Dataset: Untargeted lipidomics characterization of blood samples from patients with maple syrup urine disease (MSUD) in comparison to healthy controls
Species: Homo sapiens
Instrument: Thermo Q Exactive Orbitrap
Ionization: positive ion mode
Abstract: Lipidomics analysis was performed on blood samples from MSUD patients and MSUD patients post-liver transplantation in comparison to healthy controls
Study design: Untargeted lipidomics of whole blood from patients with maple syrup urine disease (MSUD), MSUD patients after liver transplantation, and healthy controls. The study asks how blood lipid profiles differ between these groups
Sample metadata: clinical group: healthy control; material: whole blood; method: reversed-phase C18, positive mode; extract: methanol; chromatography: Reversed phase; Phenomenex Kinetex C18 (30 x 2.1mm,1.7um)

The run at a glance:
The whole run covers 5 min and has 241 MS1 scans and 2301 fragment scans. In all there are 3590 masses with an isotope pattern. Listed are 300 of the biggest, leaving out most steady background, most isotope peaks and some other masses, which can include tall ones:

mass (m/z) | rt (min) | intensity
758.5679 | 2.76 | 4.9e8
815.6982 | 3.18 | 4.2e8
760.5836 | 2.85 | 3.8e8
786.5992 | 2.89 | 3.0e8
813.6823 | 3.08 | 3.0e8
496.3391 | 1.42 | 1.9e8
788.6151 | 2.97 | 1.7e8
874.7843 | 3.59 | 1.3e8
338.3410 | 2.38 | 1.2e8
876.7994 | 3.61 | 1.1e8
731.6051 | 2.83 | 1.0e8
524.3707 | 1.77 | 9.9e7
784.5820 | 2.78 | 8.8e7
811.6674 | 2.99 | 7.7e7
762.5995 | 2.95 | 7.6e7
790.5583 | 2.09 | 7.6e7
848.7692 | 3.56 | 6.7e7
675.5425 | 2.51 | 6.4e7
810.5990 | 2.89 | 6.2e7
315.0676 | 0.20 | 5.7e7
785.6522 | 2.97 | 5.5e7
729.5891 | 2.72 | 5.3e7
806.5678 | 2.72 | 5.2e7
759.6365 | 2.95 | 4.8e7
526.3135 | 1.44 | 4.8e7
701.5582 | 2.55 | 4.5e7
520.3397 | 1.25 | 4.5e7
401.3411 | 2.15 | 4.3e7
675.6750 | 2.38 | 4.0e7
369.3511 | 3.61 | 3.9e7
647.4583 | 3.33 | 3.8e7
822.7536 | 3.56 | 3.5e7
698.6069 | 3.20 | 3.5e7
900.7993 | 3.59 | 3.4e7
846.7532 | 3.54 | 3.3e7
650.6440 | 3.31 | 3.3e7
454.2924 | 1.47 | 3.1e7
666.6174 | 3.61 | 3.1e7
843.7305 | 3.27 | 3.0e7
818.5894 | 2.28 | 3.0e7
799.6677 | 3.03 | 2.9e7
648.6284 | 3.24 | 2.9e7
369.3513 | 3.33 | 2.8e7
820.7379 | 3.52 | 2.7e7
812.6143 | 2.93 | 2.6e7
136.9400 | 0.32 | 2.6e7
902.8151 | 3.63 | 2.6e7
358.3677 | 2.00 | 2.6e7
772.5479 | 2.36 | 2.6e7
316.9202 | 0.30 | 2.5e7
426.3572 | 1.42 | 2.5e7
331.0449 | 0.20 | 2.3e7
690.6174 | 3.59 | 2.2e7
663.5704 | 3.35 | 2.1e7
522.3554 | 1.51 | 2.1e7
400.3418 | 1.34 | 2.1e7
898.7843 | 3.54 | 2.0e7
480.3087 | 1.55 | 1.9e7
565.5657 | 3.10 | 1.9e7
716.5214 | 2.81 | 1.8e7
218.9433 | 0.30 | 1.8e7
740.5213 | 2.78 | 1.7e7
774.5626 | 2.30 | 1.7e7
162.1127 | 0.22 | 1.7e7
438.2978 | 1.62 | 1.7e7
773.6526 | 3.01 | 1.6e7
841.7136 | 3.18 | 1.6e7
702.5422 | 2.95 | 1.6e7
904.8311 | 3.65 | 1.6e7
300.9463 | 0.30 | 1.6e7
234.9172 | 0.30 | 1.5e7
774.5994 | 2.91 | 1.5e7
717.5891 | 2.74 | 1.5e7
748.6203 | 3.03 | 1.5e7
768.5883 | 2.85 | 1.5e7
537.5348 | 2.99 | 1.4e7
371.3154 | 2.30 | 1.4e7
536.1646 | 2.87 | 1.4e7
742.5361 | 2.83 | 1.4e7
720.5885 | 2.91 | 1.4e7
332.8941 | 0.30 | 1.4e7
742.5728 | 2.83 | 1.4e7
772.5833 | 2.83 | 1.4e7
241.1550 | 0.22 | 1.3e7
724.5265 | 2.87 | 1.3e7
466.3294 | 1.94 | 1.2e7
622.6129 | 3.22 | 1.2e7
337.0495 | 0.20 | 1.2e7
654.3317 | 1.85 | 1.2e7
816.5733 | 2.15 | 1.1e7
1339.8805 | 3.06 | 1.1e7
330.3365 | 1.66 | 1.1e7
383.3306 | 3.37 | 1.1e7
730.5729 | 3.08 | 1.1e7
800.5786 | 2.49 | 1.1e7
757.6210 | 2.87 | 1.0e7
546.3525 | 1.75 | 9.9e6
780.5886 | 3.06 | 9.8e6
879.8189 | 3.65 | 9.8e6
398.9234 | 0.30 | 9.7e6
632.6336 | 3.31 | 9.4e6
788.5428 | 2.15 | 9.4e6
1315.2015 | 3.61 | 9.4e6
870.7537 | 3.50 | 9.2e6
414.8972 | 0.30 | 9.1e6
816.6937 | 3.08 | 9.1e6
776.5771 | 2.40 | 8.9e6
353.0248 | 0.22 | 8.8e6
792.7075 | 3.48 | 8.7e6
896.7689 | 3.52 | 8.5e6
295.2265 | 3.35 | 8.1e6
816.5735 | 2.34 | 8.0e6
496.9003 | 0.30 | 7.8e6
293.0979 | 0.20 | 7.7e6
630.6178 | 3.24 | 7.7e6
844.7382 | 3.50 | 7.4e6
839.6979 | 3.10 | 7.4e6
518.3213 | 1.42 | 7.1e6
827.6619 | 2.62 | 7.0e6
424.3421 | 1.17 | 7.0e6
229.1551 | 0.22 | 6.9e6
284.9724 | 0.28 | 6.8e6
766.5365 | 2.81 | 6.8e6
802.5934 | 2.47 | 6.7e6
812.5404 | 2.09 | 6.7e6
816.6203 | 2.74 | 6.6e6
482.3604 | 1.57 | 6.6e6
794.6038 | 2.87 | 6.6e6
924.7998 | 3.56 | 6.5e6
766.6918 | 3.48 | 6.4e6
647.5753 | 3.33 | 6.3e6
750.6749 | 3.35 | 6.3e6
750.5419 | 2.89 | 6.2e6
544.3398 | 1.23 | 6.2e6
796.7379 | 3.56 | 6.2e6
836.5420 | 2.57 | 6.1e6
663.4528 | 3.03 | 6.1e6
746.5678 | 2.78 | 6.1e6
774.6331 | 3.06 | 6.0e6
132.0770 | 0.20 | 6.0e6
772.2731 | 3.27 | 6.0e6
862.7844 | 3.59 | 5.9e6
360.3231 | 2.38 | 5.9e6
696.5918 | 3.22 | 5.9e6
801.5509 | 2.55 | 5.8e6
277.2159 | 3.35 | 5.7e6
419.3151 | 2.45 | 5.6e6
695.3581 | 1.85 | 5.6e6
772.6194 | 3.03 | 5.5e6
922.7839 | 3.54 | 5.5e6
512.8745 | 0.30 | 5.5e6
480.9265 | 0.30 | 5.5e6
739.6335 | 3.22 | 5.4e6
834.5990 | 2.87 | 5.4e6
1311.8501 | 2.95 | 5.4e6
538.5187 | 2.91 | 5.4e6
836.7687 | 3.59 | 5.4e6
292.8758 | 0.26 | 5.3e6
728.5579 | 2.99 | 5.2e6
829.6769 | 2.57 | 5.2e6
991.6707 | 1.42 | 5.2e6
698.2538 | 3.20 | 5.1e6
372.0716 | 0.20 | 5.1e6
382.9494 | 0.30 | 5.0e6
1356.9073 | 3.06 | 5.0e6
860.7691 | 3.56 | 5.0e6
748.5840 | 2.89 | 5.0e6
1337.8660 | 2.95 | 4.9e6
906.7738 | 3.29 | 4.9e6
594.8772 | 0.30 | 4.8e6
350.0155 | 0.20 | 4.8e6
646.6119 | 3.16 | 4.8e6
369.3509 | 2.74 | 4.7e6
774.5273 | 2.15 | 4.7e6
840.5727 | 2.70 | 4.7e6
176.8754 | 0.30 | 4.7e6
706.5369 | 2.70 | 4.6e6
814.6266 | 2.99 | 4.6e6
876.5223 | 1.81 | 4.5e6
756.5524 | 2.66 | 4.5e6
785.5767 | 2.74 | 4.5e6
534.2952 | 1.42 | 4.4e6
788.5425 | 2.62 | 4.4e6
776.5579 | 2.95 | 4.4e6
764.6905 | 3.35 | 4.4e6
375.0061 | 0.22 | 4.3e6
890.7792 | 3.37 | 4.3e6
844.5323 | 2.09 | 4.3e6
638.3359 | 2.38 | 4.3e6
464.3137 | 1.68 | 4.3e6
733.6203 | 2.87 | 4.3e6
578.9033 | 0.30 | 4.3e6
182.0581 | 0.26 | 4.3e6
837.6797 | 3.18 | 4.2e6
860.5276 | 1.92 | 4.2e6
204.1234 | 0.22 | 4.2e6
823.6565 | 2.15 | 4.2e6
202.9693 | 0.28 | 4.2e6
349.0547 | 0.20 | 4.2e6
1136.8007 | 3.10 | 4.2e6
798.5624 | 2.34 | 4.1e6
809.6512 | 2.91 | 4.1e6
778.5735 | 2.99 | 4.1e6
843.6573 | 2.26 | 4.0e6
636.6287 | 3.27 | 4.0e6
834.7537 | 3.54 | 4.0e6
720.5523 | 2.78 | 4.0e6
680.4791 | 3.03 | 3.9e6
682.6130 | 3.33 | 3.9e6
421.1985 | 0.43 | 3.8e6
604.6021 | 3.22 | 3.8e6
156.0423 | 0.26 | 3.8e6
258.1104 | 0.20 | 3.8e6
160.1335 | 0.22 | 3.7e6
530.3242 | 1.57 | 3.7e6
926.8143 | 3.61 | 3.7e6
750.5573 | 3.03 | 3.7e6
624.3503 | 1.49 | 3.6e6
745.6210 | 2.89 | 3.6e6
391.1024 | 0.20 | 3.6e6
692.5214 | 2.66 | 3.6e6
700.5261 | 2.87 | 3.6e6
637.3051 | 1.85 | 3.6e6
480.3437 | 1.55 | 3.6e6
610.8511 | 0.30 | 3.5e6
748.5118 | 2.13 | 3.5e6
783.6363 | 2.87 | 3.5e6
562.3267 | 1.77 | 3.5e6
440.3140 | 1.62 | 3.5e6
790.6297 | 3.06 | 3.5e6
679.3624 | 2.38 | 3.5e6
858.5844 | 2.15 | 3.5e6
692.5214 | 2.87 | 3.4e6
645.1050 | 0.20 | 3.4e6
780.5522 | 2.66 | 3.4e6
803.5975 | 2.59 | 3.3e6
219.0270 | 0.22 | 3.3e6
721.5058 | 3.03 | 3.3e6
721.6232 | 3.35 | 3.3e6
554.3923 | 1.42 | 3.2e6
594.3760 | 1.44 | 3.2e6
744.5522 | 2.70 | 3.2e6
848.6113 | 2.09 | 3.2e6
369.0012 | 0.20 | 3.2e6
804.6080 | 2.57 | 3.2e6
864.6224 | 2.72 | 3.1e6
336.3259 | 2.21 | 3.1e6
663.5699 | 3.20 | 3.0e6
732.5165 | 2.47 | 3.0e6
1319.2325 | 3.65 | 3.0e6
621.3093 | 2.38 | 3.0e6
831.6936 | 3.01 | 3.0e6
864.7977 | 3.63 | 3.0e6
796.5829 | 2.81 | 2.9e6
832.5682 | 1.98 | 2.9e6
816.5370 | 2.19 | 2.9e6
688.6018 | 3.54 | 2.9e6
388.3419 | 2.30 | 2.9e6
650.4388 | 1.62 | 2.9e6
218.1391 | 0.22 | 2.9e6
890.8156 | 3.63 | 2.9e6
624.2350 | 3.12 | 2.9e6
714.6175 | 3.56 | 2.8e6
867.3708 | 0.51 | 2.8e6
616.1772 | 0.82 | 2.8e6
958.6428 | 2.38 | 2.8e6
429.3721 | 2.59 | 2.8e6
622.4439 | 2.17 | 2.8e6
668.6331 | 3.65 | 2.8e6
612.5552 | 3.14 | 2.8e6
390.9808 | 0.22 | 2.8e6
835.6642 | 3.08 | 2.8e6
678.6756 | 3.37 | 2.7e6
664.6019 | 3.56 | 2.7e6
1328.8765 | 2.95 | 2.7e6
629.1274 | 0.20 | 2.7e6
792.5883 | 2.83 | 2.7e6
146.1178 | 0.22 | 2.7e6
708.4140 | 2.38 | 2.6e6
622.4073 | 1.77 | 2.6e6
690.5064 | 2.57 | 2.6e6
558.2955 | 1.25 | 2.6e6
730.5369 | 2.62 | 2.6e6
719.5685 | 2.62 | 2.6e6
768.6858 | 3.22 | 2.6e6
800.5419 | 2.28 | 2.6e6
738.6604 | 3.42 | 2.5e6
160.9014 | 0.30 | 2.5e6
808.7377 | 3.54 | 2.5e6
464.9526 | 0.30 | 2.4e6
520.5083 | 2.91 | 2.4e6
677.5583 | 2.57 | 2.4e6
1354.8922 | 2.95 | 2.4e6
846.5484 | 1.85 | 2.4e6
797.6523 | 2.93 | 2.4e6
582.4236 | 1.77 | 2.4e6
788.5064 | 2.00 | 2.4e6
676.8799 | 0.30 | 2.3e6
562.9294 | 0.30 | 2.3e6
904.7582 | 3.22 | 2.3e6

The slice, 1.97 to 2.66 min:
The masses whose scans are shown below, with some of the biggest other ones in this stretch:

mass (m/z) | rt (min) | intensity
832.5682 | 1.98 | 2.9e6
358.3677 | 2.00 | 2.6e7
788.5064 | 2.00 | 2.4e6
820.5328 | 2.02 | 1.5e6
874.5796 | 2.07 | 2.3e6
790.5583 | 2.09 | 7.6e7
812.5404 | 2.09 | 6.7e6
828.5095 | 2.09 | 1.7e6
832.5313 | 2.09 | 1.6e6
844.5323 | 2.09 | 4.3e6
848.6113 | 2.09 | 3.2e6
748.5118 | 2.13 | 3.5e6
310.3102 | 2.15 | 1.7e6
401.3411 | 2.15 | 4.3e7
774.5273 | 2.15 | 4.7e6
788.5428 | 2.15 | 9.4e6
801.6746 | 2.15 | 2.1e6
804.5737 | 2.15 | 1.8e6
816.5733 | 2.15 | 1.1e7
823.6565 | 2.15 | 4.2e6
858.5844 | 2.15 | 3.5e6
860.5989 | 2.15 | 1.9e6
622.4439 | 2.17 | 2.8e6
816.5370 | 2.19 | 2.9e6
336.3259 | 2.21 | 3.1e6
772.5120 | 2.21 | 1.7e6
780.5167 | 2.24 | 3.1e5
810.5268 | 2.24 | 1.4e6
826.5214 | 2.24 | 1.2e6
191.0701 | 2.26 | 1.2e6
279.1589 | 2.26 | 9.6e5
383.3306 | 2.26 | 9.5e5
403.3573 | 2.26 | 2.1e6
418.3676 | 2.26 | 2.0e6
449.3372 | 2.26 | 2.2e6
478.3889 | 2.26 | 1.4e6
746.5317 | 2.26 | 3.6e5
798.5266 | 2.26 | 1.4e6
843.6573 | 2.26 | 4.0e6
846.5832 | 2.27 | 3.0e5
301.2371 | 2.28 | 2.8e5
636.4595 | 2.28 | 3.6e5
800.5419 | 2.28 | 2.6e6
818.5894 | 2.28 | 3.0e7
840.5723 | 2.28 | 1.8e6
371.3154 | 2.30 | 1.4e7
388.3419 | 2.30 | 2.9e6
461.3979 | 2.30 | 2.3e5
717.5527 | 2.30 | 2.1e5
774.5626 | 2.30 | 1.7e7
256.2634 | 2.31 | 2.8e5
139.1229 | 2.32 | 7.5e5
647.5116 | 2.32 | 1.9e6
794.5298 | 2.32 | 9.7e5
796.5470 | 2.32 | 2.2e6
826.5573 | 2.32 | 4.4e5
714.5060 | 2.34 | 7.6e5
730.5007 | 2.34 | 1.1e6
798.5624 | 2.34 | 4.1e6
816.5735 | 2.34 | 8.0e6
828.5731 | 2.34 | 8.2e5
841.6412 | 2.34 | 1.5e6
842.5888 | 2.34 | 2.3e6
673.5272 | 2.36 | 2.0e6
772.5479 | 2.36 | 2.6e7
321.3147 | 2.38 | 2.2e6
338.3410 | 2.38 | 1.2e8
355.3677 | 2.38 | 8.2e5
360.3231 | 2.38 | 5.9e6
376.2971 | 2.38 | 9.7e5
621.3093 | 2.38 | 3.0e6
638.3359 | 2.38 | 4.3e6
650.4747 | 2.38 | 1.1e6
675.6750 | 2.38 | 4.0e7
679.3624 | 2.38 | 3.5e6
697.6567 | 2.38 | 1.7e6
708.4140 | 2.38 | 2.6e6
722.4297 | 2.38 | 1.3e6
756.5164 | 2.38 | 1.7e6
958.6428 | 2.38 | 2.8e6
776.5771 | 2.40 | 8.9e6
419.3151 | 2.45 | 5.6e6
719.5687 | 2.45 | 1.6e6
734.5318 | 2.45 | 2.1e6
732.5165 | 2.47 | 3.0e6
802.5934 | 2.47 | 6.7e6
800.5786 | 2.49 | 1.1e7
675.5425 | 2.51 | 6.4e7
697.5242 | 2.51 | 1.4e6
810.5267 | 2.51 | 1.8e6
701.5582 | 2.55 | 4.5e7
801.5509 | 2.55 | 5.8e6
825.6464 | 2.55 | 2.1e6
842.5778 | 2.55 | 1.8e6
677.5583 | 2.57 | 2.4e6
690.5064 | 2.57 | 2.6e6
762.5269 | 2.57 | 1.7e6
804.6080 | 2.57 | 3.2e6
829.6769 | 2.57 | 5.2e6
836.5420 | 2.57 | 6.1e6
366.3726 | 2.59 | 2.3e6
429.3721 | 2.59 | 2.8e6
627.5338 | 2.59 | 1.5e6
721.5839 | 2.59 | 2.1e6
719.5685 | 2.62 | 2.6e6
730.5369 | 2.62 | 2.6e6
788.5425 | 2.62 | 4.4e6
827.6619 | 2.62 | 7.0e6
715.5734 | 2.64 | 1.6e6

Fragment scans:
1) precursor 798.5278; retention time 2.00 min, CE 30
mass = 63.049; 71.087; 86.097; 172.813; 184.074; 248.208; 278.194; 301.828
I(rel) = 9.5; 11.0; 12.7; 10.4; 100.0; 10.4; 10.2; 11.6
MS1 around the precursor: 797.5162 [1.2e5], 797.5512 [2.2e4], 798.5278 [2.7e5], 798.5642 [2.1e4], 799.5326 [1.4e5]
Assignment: Ion C43H77NO10P+, likely [M+H]+ of C43H76NO10P; structure open. This scan alone may not settle the call. Confidence 0.75.
Assigned peaks:
71.087: C5H11+
86.097: C5H12N+
184.074: C5H15NO4P+

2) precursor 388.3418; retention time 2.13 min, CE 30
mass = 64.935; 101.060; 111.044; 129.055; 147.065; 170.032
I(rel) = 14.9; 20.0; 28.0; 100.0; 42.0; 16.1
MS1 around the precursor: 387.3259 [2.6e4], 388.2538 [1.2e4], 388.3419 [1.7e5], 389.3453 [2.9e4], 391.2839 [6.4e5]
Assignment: [M+NH4]+ of C22H42O4, probably Di(2-ethylhexyl) adipate, CCCCC(CC)COC(=O)CCCCC(=O)OCC(CC)CCCC. Confidence 0.90. Class: Fatty Acyls.
Structure candidates for C22H42O4 [M+NH4]+, most likely first:
Di(2-ethylhexyl) adipate, CCCCC(CC)COC(=O)CCCCC(=O)OCC(CC)CCCC, p=0.90
none of these, p=0.10
Assigned peaks:
101.060: C5H9O2+
111.044: C6H7O2+
129.055: C6H9O3+
147.065: C6H11O4+

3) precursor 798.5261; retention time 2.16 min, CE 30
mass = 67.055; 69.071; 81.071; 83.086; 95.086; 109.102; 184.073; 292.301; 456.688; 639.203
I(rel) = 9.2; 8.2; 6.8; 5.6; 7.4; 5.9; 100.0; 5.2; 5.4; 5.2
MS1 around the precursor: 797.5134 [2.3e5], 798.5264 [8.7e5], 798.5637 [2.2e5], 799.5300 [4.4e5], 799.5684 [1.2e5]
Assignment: Ion formula C41H78NNaO10P+; adduct and structure open. Confidence 0.93. Class: Glycerophospholipids. This ion alone may not settle the call.
Assigned peaks:
67.055: C5H7+
69.071: C5H9+
81.071: C6H9+
83.086: C6H11+
95.086: C7H11+
109.102: C8H13+
292.301: C20H38N+

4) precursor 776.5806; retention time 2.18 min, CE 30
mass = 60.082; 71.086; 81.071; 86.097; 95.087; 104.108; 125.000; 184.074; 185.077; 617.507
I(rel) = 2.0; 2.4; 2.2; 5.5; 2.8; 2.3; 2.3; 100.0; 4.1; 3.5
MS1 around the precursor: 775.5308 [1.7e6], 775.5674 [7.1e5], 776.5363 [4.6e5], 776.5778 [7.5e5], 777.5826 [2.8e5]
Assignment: Ion formula C42H83NO9P+; adduct and structure open. Confidence 0.97. Class: Glycerophospholipids.
Assigned peaks:
86.097: C5H12N+
184.074: C5H15NO4P+

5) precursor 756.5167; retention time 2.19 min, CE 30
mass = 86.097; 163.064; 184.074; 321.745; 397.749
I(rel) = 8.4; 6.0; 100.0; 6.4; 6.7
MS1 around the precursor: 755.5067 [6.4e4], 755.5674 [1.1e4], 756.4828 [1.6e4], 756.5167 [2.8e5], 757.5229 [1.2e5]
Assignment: Probably PS O-35:4, C41H74NO9P, as [M+H]+. Confidence 0.81.
Assigned peaks:
86.097: C5H12N+
184.074: C5H15NO4P+

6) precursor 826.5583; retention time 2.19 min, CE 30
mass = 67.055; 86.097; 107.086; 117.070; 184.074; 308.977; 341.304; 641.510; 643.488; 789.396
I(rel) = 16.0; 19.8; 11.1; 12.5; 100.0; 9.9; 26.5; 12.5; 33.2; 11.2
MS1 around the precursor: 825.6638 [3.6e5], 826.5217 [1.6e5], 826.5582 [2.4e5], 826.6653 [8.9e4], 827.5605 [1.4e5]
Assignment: Tentative composition C43H82NNaO10P+. This ion alone may not settle the call. Confidence 0.66. The spectrum may be mixed.
Assigned peaks:
67.055: C5H7+
86.097: C5H12N+
107.086: C8H11+
117.070: C9H9+
641.510: C41H70O3P+

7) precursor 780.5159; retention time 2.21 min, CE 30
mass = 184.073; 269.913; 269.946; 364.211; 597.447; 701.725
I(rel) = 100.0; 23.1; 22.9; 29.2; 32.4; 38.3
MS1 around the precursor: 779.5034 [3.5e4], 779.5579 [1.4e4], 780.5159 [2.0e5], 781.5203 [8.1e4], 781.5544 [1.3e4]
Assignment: Tentative composition C43H75NO9P+. Confidence 0.60.
Assigned peaks:
597.447: C38H62O3P+ (C5H13NO6 lost)

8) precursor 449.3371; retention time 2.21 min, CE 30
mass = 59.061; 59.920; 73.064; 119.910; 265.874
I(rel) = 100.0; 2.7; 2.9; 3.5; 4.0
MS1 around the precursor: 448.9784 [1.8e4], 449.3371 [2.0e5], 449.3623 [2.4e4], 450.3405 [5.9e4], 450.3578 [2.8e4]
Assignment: Tentative composition C26H45N2O4+. Confidence 0.50.
Assigned peaks:
59.061: C2H7N2+

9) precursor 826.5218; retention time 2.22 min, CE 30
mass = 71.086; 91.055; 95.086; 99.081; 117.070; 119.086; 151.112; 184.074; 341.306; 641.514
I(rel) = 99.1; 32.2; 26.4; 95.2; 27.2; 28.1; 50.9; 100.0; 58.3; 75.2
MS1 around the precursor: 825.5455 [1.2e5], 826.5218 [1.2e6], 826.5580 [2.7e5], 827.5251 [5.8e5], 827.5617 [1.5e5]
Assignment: Probably PS 38:5;O, C44H76NO11P, as [M+H]+. Confidence 0.77.
Assigned peaks:
71.086: C5H11+
91.055: C7H7+
95.086: C7H11+
99.081: C6H11O+
117.070: C9H9+
119.086: C9H11+
151.112: C10H15O+
184.074: C5H15NO4P+
341.306: C21H41O3+

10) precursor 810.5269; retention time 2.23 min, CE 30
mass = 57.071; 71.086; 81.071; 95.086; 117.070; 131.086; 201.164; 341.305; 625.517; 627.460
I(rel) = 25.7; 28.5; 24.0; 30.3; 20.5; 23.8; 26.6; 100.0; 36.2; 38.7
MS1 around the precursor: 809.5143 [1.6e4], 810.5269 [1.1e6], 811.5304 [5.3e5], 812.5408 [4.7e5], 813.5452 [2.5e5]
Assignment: Ion formula C42H78NNaO10P+; adduct and structure open. Confidence 0.97. Class: Glycerophospholipids. This ion alone may not settle the call.
Assigned peaks:
57.071: C4H9+
71.086: C5H11+
81.071: C6H9+
95.086: C7H11+
117.070: C9H9+
131.086: C10H11+
201.164: C15H21+

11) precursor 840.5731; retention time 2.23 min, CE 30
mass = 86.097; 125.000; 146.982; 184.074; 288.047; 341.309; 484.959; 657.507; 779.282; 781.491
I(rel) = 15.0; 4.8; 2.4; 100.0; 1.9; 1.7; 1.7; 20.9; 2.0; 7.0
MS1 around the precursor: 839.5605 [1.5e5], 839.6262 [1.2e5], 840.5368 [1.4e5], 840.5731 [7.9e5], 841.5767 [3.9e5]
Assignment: Tentative composition C44H84NNaO10P+. Confidence 0.80. Class: Glycerophospholipids. This ion alone may not settle the call.
Assigned peaks:
86.097: C5H12N+

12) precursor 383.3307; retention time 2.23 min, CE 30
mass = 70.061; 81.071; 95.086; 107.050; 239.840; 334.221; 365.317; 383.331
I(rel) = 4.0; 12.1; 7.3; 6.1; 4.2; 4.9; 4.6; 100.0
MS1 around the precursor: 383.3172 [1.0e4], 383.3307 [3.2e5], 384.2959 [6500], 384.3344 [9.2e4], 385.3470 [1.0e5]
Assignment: Tentative composition C27H43O+. Confidence 0.89.
Structure candidates, most likely first:
3,5-cholestadien-7-one, CC(C)CCCC(C)C1CCC2C3C(=O)C=C4C=CCCC4(C)C3CCC12C as [M+H]+, p=0.43
CC(C)CCCC(C)C1CCC2C3C(C=O)=C4C=CCCC4(C)C3CCC12C as [M+H]+, p=0.10
7-Oxocholesterol, CC(C)CCCC(C)C1CCC2C3C(=O)C=C4CC(O)CCC4(C)C3CCC12C as [M+H-H2O]+, p=0.05
none of these, p=0.42
Assigned peaks:
81.071: C6H9+
95.086: C7H11+
107.050: C7H7O+
383.331: C27H43O+ (precursor)

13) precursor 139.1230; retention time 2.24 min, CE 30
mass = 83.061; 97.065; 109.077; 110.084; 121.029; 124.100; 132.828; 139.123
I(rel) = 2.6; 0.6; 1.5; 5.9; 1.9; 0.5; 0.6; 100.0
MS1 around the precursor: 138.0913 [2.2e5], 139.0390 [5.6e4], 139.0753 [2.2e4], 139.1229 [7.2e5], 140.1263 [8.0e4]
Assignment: Ion C8H15N2+, likely [M+H]+ of C8H14N2; structure open. Confidence 0.79.
Assigned peaks:
83.061: C4H7N2+ (C4H8 lost)
109.077: C6H9N2+ (C2H6 lost)
139.123: C8H15N2+ (precursor)

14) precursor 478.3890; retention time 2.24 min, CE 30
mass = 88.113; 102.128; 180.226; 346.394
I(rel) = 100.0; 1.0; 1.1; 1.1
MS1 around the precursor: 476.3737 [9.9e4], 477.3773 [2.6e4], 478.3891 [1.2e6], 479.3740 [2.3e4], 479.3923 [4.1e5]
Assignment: Tentative composition C29H52NO4+. Confidence 0.89. Class: Steroids and steroid derivatives.
Assigned peaks:
88.113: C5H14N+

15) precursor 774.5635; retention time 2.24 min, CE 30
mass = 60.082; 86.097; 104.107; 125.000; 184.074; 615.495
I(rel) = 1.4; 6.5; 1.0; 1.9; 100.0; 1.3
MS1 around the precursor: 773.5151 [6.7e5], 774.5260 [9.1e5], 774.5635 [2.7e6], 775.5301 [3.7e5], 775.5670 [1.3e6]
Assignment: Probably PC 34:2;O, C42H80NO9P, as [M+H]+. Confidence 0.86.
Assigned peaks:
86.097: C5H12N+
184.074: C5H15NO4P+

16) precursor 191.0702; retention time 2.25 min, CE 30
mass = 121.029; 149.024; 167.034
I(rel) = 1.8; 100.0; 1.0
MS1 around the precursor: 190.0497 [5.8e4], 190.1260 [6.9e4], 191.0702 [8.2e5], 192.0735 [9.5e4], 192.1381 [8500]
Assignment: Ion formula C11H11O3+; adduct and structure open. Confidence 0.99.
Structure candidates for C11H12O4 [M+H-H2O]+, most likely first:
2-propoxycarbonylbenzoic acid, CCCOC(=O)c1ccccc1C(=O)O, p=0.40
none of these, p=0.60
Assigned peaks:
149.024: C8H5O3+ (C3H6 lost)

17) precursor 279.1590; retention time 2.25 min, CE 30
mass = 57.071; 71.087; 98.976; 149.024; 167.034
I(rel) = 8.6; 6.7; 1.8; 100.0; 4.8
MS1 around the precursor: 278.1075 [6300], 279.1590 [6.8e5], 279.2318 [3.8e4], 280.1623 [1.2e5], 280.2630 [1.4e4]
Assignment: Tentatively MEHP, CCCCC(CC)COC(=O)c1ccccc1C(=O)O or a related isomer (C16H22O4, [M+H]+). Confidence 0.66. Class: Benzene and substituted derivatives.
Structure candidates for C16H22O4 [M+H]+, most likely first:
MEHP, CCCCC(CC)COC(=O)c1ccccc1C(=O)O, p=0.50
Octyl hydrogen phthalate, CCCCCCCCOC(=O)c1ccccc1C(=O)O, p=0.04
none of these, p=0.46
Assigned peaks:
57.071: C4H9+
71.087: C5H11+
149.024: C8H5O3+ (C8H18O lost)
167.034: C8H7O4+ (C8H16 lost)

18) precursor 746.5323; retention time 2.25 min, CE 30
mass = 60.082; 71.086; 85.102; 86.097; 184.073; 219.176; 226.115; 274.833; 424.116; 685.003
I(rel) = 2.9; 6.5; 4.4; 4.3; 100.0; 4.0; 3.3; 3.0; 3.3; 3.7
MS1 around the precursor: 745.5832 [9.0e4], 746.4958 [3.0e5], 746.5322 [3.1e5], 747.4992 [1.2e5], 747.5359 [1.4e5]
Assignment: Probably PC 32:2;O, C40H76NO9P, as [M+H]+. Confidence 0.76. The spectrum may be mixed.
Assigned peaks:
71.086: C5H11+
85.102: C6H13+
86.097: C5H12N+
184.073: C5H15NO4P+

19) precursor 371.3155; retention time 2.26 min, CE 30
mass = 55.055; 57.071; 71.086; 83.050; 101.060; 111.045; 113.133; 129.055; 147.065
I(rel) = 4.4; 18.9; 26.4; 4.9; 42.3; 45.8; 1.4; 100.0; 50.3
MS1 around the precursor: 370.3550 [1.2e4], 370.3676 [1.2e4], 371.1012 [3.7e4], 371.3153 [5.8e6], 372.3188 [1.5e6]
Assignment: Appears at about the same time as scan 2, and together they fit one molecule, C22H42O4, as [M+NH4]+ there and [M+H]+ here. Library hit: Di(2-ethylhexyl) adipate; C22H42O4; [M+H]+; CCCCC(CC)COC(=O)CCCCC(=O)OCC(CC)CCCC. Belongs to Lipids and lipid-like molecules > Fatty Acyls.
Assigned peaks:
55.055: C4H7+
57.071: C4H9+ from *CCCC
71.086: C5H11+
83.050: C5H7O+
101.060: C5H9O2+
111.045: C6H7O2+
129.055: C6H9O3+
147.065: C6H11O4+

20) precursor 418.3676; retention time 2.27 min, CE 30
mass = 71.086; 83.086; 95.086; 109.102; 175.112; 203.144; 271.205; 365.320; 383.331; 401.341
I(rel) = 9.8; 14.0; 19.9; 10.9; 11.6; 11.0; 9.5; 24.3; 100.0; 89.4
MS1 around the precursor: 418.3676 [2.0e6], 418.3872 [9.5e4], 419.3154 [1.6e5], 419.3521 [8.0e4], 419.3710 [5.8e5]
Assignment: Ion C27H48NO2+, likely [M+NH4]+ of C27H44O2; structure open. Confidence 0.97.
Assigned peaks:
71.086: C5H11+
83.086: C6H11+
95.086: C7H11+
109.102: C8H13+
175.112: C12H15O+
203.144: C14H19O+
383.331: C27H43O+ (H2O + NH3 lost)

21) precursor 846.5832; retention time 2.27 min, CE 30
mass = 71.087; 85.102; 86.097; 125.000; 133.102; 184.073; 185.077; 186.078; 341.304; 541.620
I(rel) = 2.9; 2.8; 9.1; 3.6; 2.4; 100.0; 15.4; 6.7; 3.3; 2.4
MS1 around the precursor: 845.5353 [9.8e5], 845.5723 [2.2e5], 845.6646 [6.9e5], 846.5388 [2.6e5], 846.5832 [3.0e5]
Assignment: Tentatively CCCCCCCCCCCCCCCCC(=O)OC(COC(=O)CCCCCCC1C(O)CC(=O)C1C=CC(O)CCCCC)COP(=O)([O-])OCC[N+](C)(C)C or a related isomer (C45H84NO11P, [M+H]+). Confidence 0.51. Class: Glycerophospholipids. The spectrum may be mixed.
Assigned peaks:
86.097: C5H12N+
184.073: C5H15NO4P+

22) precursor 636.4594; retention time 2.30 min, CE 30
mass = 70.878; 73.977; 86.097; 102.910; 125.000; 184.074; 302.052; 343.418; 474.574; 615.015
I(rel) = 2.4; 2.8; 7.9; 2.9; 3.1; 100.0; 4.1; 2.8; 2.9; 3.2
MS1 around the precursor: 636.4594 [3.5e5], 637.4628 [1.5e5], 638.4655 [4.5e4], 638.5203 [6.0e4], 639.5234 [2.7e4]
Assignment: Lipid: PC 25:0 (C33H66NO8P, [M+H]+).
Assigned peaks:
86.097: C5H12N+
184.074: C5H15NO4P+

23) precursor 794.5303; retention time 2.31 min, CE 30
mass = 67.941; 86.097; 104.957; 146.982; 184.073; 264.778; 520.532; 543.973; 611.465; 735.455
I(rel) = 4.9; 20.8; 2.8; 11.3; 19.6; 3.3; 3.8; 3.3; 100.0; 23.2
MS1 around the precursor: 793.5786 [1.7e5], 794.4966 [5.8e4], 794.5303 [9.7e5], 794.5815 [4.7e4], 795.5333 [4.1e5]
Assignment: Probably PC 34:3;O, C42H78NO9P, as [M+Na]+. Confidence 0.90.
Assigned peaks:
86.097: C5H12N+
146.982: C2H5NaO4P+

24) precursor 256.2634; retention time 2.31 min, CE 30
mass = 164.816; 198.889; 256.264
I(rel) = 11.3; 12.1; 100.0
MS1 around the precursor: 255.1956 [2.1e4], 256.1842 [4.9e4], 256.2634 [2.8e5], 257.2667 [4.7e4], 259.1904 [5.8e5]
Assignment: Tentative composition C16H34NO+. This scan alone may not settle the call.

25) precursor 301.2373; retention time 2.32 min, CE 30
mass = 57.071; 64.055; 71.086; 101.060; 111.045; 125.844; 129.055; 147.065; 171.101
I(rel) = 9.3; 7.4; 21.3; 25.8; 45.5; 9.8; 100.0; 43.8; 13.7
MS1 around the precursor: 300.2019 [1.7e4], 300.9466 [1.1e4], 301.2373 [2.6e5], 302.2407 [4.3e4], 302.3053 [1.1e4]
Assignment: Ion C17H33O4+, likely [M+H]+ of C17H32O4; structure open. Confidence 0.99. Class: Fatty Acyls.
Structure candidates for C17H32O4 [M+H]+, most likely first:
6-O-octan-2-yl 1-O-propyl hexanedioate, CCCCCCC(C)OC(=O)CCCCC(=O)OCCC, p=0.09
6-O-(2-ethylhexyl) 1-O-propyl hexanedioate, CCCCC(CC)COC(=O)CCCCC(=O)OCCC, p=0.08
6-O-octyl 1-O-propyl hexanedioate, CCCCCCCCOC(=O)CCCCC(=O)OCCC, p=0.05
none of these, p=0.78
Assigned peaks:
57.071: C4H9+
71.086: C5H11+
101.060: C5H9O2+
111.045: C6H7O2+
129.055: C6H9O3+ (C11H24O lost)
147.065: C6H11O4+ (C11H22 lost)

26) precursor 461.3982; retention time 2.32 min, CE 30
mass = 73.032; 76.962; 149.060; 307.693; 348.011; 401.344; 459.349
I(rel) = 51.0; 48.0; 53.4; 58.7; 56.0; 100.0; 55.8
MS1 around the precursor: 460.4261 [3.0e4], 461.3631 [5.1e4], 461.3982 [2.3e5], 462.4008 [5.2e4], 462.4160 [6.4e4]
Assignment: Tentative composition C30H53O3+. Much of the strong signal is not assigned to this ion.

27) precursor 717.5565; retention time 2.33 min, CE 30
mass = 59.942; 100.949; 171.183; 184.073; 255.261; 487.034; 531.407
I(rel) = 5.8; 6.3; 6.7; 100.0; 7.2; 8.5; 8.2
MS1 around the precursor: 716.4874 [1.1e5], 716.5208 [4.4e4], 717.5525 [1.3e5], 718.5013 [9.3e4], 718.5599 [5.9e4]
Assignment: Tentative composition C39H78N2O7P+. This scan alone may not settle the call. Confidence 0.71.
Assigned peaks:
184.073: C5H15NO4P+

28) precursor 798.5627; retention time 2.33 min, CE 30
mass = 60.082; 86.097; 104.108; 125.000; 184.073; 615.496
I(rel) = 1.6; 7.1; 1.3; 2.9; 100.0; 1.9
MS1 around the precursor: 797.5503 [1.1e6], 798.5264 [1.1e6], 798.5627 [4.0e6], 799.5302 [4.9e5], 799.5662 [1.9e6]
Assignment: [M+H]+ of PC 36:4;O, C44H80NO9P. Confidence 0.98.
Assigned peaks:
86.097: C5H12N+
184.073: C5H15NO4P+

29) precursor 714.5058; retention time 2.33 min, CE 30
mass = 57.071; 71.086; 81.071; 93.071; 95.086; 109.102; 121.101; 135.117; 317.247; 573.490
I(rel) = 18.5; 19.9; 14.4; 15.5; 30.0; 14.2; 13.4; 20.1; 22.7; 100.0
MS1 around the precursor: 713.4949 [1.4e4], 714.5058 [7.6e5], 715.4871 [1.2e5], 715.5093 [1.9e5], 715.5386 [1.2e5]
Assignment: Level 3: PE 34:3 | C39H72NO8P | [M+H]+.
Assigned peaks:
57.071: C4H9+
71.086: C5H11+
81.071: C6H9+
93.071: C7H9+
95.086: C7H11+
109.102: C8H13+
121.101: C9H13+
135.117: C10H15+
573.490: C37H65O4+ (C2H8NO4P lost)

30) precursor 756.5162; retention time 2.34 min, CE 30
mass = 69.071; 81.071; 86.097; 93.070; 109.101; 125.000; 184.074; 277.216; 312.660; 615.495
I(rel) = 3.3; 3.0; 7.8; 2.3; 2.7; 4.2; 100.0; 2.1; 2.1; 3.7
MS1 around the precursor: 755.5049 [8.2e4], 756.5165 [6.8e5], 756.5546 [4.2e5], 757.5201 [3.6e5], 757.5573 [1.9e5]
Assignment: Tentatively the lipid PS O-35:4 (C41H74NO9P, [M+H]+). This scan alone may not settle the call. Confidence 0.66.
Assigned peaks:
86.097: C5H12N+
125.000: C2H6O4P+
184.074: C5H15NO4P+

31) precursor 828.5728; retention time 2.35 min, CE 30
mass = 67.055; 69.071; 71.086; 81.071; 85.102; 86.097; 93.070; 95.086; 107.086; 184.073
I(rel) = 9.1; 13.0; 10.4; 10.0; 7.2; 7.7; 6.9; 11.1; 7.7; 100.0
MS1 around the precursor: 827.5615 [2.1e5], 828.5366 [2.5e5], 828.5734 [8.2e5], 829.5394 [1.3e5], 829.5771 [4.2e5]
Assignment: Small ions: 107.086 C8H11+, 95.086 C7H11+, 93.070 C7H9+, 86.097 C5H12N+, 85.102 C6H13+, 81.071 C6H9+, 71.086 C5H11+, 69.071 C5H9+, 67.055 C5H7+.

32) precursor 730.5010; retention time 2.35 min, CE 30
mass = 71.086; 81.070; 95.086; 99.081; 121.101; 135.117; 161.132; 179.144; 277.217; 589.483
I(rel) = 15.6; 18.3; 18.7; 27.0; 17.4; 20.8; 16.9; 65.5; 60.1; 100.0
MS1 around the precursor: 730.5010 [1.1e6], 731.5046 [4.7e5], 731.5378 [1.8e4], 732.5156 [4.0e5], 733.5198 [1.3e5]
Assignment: Ion formula C39H73NO9P+; adduct and structure open. Confidence 0.99. Class: Glycerophospholipids.
Assigned peaks:
71.086: C5H11+
81.070: C6H9+
95.086: C7H11+
99.081: C6H11O+
121.101: C9H13+
135.117: C10H15+
179.144: C12H19O+
277.217: C18H29O2+

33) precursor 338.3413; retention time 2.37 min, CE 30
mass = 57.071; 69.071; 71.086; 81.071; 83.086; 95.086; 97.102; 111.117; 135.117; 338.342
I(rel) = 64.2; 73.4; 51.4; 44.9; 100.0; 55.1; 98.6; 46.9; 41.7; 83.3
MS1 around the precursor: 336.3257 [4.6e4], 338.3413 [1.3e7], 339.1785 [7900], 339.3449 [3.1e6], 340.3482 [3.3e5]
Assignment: Ion formula C22H44NO+; adduct and structure open. Confidence 1.00. Class: Fatty Acyls. May be an in-source fragment.
Assigned peaks:
57.071: C4H9+
69.071: C5H9+
71.086: C5H11+
81.071: C6H9+
83.086: C6H11+
95.086: C7H11+
97.102: C7H13+
111.117: C8H15+
135.117: C10H15+
338.342: C22H44NO+ (precursor)

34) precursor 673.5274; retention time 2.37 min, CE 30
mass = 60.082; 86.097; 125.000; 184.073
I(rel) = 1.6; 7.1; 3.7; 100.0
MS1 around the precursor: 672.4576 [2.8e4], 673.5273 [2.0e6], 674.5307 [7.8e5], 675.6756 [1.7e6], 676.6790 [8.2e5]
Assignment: Ion C37H74N2O6P+, likely [M+H]+ of C37H73N2O6P; structure open. Confidence 1.00. Class: Sphingolipids.
Assigned peaks:
86.097: C5H12N+
184.073: C5H15NO4P+

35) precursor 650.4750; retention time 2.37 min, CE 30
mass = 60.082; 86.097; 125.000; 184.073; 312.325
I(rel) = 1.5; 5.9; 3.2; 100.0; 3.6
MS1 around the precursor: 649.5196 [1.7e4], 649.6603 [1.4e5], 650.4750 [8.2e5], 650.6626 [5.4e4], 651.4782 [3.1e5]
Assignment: Lipid: PC 26:0 (C34H68NO8P, [M+H]+).
Assigned peaks:
86.097: C5H12N+
184.073: C5H15NO4P+

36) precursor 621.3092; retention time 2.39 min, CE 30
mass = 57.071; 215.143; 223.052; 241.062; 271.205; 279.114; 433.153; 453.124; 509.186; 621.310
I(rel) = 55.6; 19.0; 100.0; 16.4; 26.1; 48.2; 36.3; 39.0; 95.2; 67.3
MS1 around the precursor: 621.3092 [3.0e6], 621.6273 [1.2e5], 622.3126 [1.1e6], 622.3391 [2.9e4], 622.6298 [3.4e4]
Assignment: Ion C33H51O7P2+, likely [M+H]+ of C33H50O7P2; structure open. Confidence 0.93. Class: Benzene and substituted derivatives.
Assigned peaks:
57.071: C4H9+
215.143: C15H19O+
223.052: C11H12O3P+
279.114: C8H25O6P2+
453.124: C21H27O7P2+ (C12H24 lost)
509.186: C25H35O7P2+ (C8H16 lost)
621.310: C33H51O7P2+ (precursor)

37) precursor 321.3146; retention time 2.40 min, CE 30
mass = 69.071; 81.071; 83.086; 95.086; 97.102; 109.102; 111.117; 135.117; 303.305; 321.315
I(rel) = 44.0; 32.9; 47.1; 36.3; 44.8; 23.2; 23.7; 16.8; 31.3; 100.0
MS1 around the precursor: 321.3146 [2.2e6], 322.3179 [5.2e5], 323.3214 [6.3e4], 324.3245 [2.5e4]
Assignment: Comes out with scan 33, and together they fit one molecule, C22H43NO, as [M+H]+ there and [M+H-NH3]+ here. So this ion is probably C22H41O+.
Assigned peaks:
69.071: C5H9+
81.071: C6H9+
83.086: C6H11+
95.086: C7H11+
97.102: C7H13+
109.102: C8H13+
111.117: C8H15+
135.117: C10H15+ (C12H26O lost)
303.305: C22H39+ (H2O lost)
321.315: C22H41O+ (precursor)

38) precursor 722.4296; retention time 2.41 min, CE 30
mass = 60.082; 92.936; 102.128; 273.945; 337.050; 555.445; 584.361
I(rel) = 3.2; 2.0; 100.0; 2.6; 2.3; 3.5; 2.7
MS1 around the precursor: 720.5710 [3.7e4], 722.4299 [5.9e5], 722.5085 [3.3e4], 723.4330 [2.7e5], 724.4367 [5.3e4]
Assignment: Small ions: 102.128 C6H16N+. Candidate ion formulas, none certain: C39H66NO7P2+, score 0.43.

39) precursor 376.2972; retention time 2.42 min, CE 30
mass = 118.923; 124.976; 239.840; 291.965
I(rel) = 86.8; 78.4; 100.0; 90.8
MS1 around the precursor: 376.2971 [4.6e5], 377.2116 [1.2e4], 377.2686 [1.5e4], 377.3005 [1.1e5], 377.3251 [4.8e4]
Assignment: Comes out with scan 33, and together they fit one molecule, C22H43NO, as [M+H]+ there and [M+K]+ here. That would make the ion C22H43KNO+.

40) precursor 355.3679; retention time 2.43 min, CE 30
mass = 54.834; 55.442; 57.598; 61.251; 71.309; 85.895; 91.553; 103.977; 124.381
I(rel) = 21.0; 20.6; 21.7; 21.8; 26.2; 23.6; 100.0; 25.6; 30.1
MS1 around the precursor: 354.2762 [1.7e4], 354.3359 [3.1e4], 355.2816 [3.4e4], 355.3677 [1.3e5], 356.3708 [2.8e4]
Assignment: Ion formula C22H47N2O+; adduct and structure open. This ion alone may not settle the call. Much of the strong signal is not assigned to this ion.

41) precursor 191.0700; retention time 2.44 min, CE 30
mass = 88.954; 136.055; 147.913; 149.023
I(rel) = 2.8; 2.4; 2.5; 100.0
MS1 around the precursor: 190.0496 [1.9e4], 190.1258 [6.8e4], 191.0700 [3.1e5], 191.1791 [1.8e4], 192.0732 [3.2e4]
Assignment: Ion formula C11H11O3+; adduct and structure open. This scan alone may not settle the call. Confidence 0.97.
Structure candidates for C11H12O4 [M+H-H2O]+, most likely first:
2-propoxycarbonylbenzoic acid, CCCOC(=O)c1ccccc1C(=O)O, p=0.36
none of these, p=0.64
Assigned peaks:
149.023: C8H5O3+ (C3H6 lost)

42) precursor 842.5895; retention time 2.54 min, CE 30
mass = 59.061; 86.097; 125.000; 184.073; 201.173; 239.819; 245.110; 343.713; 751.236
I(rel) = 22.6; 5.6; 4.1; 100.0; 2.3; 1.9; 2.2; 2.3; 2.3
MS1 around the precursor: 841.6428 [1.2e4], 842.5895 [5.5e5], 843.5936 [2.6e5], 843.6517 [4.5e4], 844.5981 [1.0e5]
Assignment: Ion C46H85NO10P+, likely [M+H]+ of C46H84NO10P; structure open. Confidence 0.81. Class: Glycerophospholipids.
Assigned peaks:
86.097: C5H12N+
125.000: C2H6O4P+
184.073: C5H15NO4P+

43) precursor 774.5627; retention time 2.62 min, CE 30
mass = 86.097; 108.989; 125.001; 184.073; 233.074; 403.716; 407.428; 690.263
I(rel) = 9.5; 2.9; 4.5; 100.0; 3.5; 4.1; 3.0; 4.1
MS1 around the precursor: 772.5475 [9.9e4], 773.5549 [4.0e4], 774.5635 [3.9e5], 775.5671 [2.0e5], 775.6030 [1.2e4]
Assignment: Probably PC 34:2;O, C42H80NO9P, as [M+H]+. Confidence 0.85.
Assigned peaks:
86.097: C5H12N+
125.001: C2H6O4P+
184.073: C5H15NO4P+

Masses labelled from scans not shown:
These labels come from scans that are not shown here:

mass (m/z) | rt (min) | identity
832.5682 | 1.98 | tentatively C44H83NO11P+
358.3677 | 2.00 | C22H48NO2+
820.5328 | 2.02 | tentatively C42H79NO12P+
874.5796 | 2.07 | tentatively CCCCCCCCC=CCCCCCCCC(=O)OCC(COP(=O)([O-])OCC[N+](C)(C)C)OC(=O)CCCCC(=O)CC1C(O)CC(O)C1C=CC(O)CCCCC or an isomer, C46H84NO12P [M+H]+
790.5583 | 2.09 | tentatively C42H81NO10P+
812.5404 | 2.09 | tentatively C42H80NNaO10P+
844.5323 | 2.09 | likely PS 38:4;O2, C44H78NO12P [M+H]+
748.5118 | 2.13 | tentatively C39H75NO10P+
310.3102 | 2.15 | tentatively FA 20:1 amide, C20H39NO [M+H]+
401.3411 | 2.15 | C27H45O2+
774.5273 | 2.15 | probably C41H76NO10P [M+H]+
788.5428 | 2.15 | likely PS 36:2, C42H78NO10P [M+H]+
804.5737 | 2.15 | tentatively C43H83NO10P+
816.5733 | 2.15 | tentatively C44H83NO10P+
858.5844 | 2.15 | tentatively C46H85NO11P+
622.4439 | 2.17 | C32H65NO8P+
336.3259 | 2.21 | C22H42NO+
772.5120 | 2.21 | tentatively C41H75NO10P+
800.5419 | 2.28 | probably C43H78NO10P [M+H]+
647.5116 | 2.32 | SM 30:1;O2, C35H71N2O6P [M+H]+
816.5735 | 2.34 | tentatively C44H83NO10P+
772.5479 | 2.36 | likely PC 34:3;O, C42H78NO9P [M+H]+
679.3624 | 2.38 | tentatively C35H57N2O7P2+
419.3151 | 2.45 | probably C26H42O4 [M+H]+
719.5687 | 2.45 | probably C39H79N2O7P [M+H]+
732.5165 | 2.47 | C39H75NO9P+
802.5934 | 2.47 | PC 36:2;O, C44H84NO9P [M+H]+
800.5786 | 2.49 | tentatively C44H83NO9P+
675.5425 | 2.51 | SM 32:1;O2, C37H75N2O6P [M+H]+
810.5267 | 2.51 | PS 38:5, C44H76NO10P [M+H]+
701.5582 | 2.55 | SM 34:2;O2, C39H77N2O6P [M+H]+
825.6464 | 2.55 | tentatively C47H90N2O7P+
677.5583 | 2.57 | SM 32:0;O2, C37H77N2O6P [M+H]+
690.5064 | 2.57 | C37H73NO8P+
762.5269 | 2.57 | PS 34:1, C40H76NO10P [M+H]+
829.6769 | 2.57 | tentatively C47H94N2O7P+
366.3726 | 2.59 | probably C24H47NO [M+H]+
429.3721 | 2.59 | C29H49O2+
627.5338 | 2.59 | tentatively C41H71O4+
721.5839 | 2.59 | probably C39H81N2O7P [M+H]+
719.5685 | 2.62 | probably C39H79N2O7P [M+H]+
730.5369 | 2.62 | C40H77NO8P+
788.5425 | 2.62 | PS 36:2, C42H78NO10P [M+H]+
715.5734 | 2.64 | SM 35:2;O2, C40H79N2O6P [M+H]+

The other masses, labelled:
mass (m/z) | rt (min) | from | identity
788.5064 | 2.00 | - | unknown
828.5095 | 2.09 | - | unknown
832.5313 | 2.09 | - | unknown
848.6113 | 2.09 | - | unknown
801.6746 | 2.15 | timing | probably [2M+H]+ of the molecule that gives 401.3411 (C27H44O2)
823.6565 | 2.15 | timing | probably [2M+Na]+ of the molecule that gives 401.3411 (C27H44O2)
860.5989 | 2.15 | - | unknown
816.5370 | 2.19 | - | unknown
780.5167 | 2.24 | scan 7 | tentatively C43H75NO9P+
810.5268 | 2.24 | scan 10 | probably C42H78NNaO10P+
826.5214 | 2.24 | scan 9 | likely PS 38:5;O, C44H76NO11P [M+H]+
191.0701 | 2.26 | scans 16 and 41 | C11H11O3+
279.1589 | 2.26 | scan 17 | tentatively MEHP or an isomer, C16H22O4 [M+H]+, usually a lab contaminant
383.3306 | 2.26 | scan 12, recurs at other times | tentatively C27H43O+ (perhaps background, or a peak's tail)
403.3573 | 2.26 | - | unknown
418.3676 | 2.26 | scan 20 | probably C27H44O2 [M+NH4]+
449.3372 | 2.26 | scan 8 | tentatively C26H45N2O4+
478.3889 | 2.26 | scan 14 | tentatively C29H52NO4+
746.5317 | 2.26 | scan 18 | likely PC 32:2;O, C40H76NO9P [M+H]+ (the spectrum may be mixed)
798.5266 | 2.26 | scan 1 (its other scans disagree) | probably C43H76NO10P [M+H]+
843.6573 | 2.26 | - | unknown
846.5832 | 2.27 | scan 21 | tentatively CCCCCCCCCCCCCCCCC(=O)OC(COC(=O)CCCCCCC1C(O)CC(=O)C1C=CC(O)CCCCC)COP(=O)([O-])OCC[N+](C)(C)C or an isomer, C45H84NO11P [M+H]+ (the spectrum may be mixed)
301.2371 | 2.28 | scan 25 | probably C17H32O4 [M+H]+
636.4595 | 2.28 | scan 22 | PC 25:0, C33H66NO8P [M+H]+
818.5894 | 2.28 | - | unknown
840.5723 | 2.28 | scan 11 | tentatively C44H84NNaO10P+
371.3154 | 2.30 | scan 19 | putatively Di(2-ethylhexyl) adipate, C22H42O4 [M+H]+, usually a lab contaminant
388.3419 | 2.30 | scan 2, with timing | probably [M+NH4]+ of the molecule that gives 371.3154 (putatively Di(2-ethylhexyl) adipate), usually a lab contaminant
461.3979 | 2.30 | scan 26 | tentatively C30H53O3+ (the spectrum may be mixed)
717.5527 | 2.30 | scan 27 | tentatively C39H78N2O7P+
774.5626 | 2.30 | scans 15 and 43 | likely PC 34:2;O, C42H80NO9P [M+H]+
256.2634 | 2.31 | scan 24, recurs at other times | tentatively C16H34NO+ (perhaps background, or a peak's tail)
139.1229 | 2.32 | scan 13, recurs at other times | probably C8H14N2 [M+H]+ (perhaps background, or a peak's tail)
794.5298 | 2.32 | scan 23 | likely PC 34:3;O, C42H78NO9P [M+Na]+
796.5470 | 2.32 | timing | probably [M+Na]+ of the molecule that gives 774.5626 (likely PC 34:2;O)
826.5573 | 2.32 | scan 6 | tentatively C43H82NNaO10P+ (the spectrum may be mixed)
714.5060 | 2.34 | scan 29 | PE 34:3, C39H72NO8P [M+H]+
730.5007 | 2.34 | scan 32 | C39H73NO9P+
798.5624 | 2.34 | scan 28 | PC 36:4;O, C44H80NO9P [M+H]+
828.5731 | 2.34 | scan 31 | unknown
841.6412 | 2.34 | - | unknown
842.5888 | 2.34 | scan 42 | probably C46H84NO10P [M+H]+
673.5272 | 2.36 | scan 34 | probably C37H73N2O6P [M+H]+
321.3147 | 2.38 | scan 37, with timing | probably [M+H-NH3]+ of the molecule that gives 338.3410 (C22H43NO)
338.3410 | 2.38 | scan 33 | C22H44NO+, which with 360.3231, 376.2971, 675.6750, 697.6567 and 321.3147 fits [M+H]+ of C22H43NO
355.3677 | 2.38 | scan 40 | probably C22H47N2O+ (the spectrum may be mixed)
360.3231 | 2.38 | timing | probably [M+Na]+ of the molecule that gives 338.3410 (C22H43NO)
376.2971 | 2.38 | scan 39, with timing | probably [M+K]+ of the molecule that gives 338.3410 (C22H43NO)
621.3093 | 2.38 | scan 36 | probably C33H50O7P2 [M+H]+
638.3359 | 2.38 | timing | probably [M+NH4]+ of the molecule that gives 621.3093 (C33H50O7P2)
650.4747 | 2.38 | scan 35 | PC 26:0, C34H68NO8P [M+H]+
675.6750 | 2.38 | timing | probably [2M+H]+ of the molecule that gives 338.3410 (C22H43NO)
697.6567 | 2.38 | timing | probably [2M+Na]+ of the molecule that gives 338.3410 (C22H43NO)
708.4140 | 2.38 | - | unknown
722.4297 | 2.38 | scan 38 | unknown
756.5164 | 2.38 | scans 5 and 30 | likely PS O-35:4, C41H74NO9P [M+H]+
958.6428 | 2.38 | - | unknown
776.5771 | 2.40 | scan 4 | C42H83NO9P+
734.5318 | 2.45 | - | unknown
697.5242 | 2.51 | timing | probably [M+Na]+ of the molecule that gives 675.5425 (SM 32:1;O2)
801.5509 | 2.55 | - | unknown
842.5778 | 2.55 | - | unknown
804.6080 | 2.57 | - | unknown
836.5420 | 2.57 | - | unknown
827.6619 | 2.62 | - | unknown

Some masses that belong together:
- At 2.15 min, 3 masses probably come from one molecule, C27H44O2: 401.3411 [M+H]+, 801.6746 [2M+H]+ and 823.6565 [2M+Na]+.
- At 2.30 min, 2 masses probably come from one molecule, likely PC 34:2;O (C42H80NO9P): 774.5626 [M+H]+ and 796.5470 [M+Na]+.
- At 2.30 min, 2 masses probably come from one molecule, putatively Di(2-ethylhexyl) adipate (C22H42O4), usually a lab contaminant: 371.3154 [M+H]+ and 388.3419 [M+NH4]+.
- At 2.38 min, 2 masses probably come from one molecule, C33H50O7P2: 621.3093 [M+H]+ and 638.3359 [M+NH4]+.
- At 2.38 min, 6 masses probably come from one molecule, C22H43NO: 338.3410 [M+H]+, 360.3231 [M+Na]+, 376.2971 [M+K]+, 675.6750 [2M+H]+, 697.6567 [2M+Na]+ and 321.3147 [M+H-NH3]+.
- At 2.51 min, 2 masses probably come from one molecule, SM 32:1;O2 (C37H75N2O6P): 675.5425 [M+H]+ and 697.5242 [M+Na]+.